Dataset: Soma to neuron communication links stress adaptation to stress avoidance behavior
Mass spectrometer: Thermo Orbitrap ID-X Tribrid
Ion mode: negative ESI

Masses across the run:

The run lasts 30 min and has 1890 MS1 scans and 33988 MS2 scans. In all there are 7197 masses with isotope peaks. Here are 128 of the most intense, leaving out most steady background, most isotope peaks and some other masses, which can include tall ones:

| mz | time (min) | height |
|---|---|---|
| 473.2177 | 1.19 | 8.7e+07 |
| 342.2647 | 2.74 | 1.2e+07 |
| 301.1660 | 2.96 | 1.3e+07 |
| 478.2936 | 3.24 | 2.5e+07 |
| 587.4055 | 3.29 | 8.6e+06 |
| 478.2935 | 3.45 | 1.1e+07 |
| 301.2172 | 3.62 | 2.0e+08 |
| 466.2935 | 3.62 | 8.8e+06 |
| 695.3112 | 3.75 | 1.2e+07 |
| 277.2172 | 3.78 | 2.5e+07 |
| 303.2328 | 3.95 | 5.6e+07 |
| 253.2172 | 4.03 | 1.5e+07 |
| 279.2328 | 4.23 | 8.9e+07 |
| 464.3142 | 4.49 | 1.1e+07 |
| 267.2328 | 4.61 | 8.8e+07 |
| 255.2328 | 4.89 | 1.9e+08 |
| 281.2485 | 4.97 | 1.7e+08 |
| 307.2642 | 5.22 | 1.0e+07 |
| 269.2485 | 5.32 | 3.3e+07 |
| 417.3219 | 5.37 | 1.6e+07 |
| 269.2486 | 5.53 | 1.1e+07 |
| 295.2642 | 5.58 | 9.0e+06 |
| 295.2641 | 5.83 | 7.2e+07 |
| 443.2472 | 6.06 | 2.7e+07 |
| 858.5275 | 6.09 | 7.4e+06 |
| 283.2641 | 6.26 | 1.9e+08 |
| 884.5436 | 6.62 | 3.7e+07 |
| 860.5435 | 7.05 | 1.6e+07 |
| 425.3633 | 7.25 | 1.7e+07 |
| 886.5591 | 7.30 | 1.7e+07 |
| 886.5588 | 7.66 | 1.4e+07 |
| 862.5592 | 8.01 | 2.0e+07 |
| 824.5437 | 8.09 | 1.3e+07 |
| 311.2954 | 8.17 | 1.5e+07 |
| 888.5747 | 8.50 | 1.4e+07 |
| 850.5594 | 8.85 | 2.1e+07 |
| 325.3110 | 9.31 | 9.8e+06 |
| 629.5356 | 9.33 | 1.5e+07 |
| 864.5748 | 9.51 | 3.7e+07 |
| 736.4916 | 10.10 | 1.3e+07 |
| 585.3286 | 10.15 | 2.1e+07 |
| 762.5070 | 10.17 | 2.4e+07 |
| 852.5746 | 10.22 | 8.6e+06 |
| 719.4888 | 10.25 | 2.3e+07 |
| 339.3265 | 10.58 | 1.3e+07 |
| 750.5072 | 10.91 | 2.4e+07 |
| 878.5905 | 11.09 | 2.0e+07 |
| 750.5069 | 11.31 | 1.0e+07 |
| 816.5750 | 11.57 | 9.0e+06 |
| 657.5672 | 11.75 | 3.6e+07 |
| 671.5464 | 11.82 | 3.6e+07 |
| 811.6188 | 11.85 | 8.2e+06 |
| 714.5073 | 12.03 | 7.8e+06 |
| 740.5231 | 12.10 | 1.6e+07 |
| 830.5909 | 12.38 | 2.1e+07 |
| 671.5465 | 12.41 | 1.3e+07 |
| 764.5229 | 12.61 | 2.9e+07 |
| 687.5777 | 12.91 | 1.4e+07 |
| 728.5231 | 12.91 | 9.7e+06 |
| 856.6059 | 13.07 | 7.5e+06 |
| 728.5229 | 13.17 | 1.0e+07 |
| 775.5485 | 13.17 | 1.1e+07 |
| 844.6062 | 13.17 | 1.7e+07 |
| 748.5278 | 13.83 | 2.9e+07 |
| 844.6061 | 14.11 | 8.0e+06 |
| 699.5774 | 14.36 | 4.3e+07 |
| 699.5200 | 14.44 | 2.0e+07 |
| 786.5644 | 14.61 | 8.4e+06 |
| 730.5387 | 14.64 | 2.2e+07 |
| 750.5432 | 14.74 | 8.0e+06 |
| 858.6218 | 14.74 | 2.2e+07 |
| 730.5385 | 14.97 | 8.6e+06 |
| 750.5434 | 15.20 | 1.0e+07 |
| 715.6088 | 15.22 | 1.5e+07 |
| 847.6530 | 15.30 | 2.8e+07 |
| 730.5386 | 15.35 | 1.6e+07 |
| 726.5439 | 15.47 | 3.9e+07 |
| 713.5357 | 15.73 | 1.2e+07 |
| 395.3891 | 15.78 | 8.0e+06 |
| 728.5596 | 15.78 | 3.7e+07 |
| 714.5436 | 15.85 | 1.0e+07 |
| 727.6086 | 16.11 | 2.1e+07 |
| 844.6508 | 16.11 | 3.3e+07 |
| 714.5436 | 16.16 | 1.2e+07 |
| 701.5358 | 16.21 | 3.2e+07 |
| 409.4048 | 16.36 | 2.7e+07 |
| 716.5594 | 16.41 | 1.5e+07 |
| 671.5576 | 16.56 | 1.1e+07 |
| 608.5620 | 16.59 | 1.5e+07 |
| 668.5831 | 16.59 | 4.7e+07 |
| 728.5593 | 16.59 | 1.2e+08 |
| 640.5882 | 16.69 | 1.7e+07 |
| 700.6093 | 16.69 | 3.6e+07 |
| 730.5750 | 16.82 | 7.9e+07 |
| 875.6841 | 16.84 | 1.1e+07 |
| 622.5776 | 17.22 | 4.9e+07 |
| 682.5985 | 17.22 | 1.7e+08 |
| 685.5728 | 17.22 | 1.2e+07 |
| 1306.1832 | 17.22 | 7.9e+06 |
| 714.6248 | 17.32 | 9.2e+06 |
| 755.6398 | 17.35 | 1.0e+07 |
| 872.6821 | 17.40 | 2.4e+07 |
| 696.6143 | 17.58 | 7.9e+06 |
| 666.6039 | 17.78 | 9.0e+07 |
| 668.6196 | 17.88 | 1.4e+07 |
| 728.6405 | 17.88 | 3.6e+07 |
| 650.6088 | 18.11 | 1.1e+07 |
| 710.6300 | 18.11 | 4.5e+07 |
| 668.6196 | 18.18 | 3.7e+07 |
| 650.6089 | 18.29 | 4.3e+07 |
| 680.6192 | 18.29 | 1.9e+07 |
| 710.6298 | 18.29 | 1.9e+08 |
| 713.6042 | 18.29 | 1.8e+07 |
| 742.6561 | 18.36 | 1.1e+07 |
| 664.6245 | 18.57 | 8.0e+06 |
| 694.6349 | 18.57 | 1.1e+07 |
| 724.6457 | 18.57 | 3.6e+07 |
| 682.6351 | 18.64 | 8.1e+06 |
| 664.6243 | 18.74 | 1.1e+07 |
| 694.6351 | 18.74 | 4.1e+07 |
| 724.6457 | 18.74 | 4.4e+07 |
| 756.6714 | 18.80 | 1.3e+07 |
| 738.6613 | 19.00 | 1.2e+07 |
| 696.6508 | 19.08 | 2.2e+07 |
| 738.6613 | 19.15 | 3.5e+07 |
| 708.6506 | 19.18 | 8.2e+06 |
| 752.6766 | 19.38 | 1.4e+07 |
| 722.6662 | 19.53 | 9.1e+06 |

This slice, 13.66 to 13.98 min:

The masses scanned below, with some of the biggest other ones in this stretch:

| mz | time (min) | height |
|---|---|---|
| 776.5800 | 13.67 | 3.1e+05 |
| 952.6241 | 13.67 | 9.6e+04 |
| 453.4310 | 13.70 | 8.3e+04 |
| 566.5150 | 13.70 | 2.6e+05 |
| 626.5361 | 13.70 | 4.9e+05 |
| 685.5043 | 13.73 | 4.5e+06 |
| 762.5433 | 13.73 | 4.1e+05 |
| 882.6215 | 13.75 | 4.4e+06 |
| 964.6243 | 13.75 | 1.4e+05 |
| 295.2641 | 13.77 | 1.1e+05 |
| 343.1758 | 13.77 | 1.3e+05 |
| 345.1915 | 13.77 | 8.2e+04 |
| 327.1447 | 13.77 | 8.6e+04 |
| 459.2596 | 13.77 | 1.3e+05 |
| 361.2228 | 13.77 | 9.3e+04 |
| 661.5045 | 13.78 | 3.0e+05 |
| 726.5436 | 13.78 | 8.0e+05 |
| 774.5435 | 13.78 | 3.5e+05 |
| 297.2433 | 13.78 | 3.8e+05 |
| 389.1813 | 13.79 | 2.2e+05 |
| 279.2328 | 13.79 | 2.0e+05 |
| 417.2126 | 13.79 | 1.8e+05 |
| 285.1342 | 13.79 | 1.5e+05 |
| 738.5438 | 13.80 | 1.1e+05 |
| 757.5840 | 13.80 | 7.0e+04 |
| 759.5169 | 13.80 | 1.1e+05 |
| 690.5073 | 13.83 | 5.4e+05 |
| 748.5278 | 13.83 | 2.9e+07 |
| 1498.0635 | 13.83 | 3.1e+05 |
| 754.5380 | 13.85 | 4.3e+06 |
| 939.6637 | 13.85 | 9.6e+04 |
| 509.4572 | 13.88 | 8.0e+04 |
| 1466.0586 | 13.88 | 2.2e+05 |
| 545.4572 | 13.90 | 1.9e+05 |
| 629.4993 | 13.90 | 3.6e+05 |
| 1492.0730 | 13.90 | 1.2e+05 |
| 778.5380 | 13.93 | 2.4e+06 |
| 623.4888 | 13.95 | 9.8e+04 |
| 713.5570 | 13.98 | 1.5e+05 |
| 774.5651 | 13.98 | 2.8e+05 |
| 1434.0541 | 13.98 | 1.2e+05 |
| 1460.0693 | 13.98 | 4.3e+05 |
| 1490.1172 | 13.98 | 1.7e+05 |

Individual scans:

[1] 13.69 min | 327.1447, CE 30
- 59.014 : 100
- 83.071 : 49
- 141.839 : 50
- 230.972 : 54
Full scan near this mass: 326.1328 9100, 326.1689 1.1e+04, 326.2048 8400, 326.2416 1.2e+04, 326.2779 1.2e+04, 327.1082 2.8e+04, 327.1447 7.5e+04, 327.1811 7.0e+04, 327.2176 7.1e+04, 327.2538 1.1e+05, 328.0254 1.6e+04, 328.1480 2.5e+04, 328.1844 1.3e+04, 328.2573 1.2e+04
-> Ion formula probably C16H23O7-. A better scan would help confirm this. The spectrum may be mixed.

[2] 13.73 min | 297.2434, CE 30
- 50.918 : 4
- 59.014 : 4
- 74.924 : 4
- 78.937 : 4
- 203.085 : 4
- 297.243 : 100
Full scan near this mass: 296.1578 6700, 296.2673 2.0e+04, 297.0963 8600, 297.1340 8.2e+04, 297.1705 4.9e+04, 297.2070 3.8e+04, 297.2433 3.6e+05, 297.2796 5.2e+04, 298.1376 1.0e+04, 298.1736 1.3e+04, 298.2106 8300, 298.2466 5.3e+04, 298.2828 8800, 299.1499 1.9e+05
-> Ion formula probably C18H33O3-.

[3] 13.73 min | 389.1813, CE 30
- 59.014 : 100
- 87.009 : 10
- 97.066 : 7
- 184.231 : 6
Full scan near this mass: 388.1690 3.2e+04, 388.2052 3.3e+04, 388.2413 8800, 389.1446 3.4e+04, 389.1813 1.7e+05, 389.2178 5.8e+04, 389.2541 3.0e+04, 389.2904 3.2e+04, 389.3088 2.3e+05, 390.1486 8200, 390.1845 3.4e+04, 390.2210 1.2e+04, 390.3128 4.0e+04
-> The ion is C18H29O9-.

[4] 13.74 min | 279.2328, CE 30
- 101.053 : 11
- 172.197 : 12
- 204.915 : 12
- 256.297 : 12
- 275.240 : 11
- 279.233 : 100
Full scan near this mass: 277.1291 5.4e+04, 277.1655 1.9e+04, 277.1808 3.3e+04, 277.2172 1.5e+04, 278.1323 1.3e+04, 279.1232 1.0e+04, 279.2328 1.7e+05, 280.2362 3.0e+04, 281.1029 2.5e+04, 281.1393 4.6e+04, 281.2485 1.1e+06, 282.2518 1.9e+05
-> Ion formula probably C18H31O2-. May be an in-source fragment.

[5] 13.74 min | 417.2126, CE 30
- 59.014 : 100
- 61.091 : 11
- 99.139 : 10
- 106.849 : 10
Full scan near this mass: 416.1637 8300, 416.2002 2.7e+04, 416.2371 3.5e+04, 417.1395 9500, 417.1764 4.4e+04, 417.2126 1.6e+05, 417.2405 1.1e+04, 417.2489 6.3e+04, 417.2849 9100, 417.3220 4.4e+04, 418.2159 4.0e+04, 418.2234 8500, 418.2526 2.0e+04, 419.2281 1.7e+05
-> Ion formula probably C20H33O9-. The spectrum may be mixed.

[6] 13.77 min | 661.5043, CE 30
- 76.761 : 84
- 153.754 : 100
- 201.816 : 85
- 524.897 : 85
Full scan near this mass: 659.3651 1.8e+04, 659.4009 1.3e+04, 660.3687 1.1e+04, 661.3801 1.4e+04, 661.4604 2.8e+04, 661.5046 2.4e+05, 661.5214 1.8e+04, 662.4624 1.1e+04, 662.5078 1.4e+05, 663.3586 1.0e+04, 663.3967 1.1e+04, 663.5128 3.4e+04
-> Ion formula probably C40H69O7-. A better scan would help confirm this. Some main peaks are unassigned, so the spectrum may be mixed.

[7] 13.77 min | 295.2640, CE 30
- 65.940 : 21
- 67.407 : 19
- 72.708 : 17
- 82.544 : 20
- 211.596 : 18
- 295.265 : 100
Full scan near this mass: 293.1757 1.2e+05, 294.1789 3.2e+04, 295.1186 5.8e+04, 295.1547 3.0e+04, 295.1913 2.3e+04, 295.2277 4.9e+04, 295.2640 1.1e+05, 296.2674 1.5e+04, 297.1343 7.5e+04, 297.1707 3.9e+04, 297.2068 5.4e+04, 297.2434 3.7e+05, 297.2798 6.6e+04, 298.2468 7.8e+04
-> The ion is C19H35O2-. May be an in-source fragment. The spectrum may be mixed.

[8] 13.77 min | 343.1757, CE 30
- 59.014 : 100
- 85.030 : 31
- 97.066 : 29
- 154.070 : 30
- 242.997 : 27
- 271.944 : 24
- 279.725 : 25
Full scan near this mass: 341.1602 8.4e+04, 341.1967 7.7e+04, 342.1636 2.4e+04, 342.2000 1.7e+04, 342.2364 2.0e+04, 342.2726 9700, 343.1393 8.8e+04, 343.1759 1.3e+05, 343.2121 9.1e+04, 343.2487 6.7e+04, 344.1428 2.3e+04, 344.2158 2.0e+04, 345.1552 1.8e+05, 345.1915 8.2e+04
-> Ion formula probably C17H27O7-. The spectrum may be mixed.

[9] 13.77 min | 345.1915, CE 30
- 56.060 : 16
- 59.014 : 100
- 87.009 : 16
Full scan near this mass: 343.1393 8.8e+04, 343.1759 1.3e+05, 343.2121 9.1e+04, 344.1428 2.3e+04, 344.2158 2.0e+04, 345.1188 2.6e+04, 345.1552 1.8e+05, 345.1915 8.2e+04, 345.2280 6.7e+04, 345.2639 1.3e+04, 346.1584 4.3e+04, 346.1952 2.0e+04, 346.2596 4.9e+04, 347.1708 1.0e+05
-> Ion formula probably C17H29O7-. The spectrum may be mixed.

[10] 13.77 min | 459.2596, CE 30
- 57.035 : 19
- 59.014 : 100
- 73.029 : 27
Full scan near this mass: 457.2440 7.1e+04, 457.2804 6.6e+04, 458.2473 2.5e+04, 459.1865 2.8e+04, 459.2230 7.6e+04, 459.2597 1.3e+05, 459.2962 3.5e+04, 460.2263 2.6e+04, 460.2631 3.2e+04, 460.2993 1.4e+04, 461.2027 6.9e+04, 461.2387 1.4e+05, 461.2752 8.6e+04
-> Ion formula probably C23H39O9-. A better scan would help confirm this. The spectrum may be mixed.

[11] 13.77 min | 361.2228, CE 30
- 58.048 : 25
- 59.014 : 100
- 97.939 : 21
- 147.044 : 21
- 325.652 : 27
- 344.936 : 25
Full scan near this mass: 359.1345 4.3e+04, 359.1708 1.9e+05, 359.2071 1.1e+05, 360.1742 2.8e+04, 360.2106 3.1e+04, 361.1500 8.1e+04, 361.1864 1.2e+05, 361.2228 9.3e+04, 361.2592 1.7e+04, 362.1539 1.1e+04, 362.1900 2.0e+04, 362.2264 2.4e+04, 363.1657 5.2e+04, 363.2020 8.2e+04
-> Ion formula probably C18H33O7-. The spectrum may be mixed.

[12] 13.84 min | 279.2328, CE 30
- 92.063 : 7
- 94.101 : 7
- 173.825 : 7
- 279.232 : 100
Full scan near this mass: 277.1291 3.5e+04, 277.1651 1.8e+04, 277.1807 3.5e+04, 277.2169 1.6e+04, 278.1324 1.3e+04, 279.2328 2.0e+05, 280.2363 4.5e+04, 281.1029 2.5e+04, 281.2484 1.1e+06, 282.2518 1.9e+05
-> Ion formula probably C18H31O2-. This ion alone may not settle the call.

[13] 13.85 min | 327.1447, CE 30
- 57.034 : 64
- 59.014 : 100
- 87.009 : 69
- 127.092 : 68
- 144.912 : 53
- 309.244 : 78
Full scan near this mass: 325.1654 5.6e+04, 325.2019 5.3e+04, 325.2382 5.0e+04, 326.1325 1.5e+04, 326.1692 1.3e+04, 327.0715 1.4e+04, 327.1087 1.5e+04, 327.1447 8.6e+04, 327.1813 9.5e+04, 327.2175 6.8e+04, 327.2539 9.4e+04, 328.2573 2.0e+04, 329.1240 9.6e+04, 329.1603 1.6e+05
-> Ion formula probably C16H23O7-. The spectrum may be mixed.

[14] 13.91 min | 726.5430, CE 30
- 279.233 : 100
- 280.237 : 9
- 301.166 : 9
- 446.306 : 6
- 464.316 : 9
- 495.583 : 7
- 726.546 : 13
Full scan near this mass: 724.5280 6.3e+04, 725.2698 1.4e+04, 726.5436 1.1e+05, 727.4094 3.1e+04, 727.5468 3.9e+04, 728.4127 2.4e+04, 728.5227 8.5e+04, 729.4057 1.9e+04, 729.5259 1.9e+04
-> C41H77NO7P-; most likely C41H78NO7P as [M-H]-. No structure assigned. Class: Glycerophospholipids.

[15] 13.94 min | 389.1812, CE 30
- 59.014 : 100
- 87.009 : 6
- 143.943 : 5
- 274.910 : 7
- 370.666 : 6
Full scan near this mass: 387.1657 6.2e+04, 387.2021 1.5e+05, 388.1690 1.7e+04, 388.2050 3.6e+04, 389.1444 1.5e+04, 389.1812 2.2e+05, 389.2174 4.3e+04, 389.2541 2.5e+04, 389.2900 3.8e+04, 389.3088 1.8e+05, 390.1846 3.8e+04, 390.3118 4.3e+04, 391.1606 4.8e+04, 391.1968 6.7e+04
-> The ion is C18H29O9-.

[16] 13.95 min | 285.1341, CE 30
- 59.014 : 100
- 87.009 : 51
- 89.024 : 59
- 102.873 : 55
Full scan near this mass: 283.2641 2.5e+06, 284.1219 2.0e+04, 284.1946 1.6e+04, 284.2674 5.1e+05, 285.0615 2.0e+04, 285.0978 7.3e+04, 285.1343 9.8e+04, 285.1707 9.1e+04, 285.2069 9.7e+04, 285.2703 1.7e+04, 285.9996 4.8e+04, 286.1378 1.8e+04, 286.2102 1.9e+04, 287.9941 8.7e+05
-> The ion is C14H21O6-.

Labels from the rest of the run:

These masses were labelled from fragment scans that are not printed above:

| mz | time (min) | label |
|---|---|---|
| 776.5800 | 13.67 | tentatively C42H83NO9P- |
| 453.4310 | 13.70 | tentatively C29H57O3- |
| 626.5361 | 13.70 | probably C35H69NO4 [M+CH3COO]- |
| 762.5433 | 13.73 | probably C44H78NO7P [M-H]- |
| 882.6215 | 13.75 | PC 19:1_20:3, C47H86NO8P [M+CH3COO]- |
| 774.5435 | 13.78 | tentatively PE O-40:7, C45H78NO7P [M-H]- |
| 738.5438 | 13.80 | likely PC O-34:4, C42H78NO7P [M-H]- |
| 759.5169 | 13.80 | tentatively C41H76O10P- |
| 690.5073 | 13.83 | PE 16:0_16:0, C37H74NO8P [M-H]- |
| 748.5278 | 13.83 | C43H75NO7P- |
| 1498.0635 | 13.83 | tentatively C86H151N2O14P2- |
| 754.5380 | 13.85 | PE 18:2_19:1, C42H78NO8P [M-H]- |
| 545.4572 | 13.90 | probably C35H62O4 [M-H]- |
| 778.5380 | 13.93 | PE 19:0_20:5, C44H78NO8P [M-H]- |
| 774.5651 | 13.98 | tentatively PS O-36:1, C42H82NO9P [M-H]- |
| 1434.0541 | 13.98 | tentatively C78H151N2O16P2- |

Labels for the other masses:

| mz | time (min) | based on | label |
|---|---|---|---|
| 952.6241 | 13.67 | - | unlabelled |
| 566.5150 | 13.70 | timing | probably [M-H]- of the molecule that gives 626.5361 (C35H69NO4) |
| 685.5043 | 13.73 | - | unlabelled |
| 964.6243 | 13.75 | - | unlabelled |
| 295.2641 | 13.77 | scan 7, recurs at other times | probably C19H35O2- (the spectrum may be mixed) (perhaps background, or a peak's tail) |
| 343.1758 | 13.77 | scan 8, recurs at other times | tentatively C17H27O7- (the spectrum may be mixed) (perhaps background, or a peak's tail) |
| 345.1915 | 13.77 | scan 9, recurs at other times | tentatively C17H29O7- (the spectrum may be mixed) (perhaps background, or a peak's tail) |
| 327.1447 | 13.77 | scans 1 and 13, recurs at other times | tentatively C16H23O7- (the spectrum may be mixed) (perhaps background, or a peak's tail) |
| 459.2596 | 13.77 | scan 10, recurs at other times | tentatively C23H39O9- (the spectrum may be mixed) (perhaps background, or a peak's tail) |
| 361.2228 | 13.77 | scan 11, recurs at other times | tentatively C18H33O7- (the spectrum may be mixed) (perhaps background, or a peak's tail) |
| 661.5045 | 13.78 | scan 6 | tentatively C40H69O7- (the spectrum may be mixed) |
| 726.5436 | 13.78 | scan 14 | probably C41H78NO7P [M-H]- |
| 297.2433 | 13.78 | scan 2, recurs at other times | tentatively C18H33O3- (perhaps background, or a peak's tail) |
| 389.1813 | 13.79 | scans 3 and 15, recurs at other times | C18H29O9- (perhaps background, or a peak's tail) |
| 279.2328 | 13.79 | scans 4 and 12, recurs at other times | tentatively C18H31O2- (perhaps background, or a peak's tail) |
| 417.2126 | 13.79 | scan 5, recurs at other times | tentatively C20H33O9- (the spectrum may be mixed) (perhaps background, or a peak's tail) |
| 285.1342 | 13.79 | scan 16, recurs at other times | C14H21O6- (perhaps background, or a peak's tail) |
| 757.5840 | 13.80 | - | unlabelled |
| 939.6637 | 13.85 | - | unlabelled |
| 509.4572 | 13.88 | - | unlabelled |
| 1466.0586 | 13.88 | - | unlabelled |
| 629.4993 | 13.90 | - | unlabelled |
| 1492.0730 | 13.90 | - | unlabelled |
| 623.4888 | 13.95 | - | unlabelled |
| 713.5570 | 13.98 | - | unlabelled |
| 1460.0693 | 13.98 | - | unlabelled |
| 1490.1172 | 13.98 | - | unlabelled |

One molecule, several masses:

- At 13.70 min, 2 masses probably come from one molecule, C35H69NO4: 626.5361 [M+CH3COO]- and 566.5150 [M-H]-.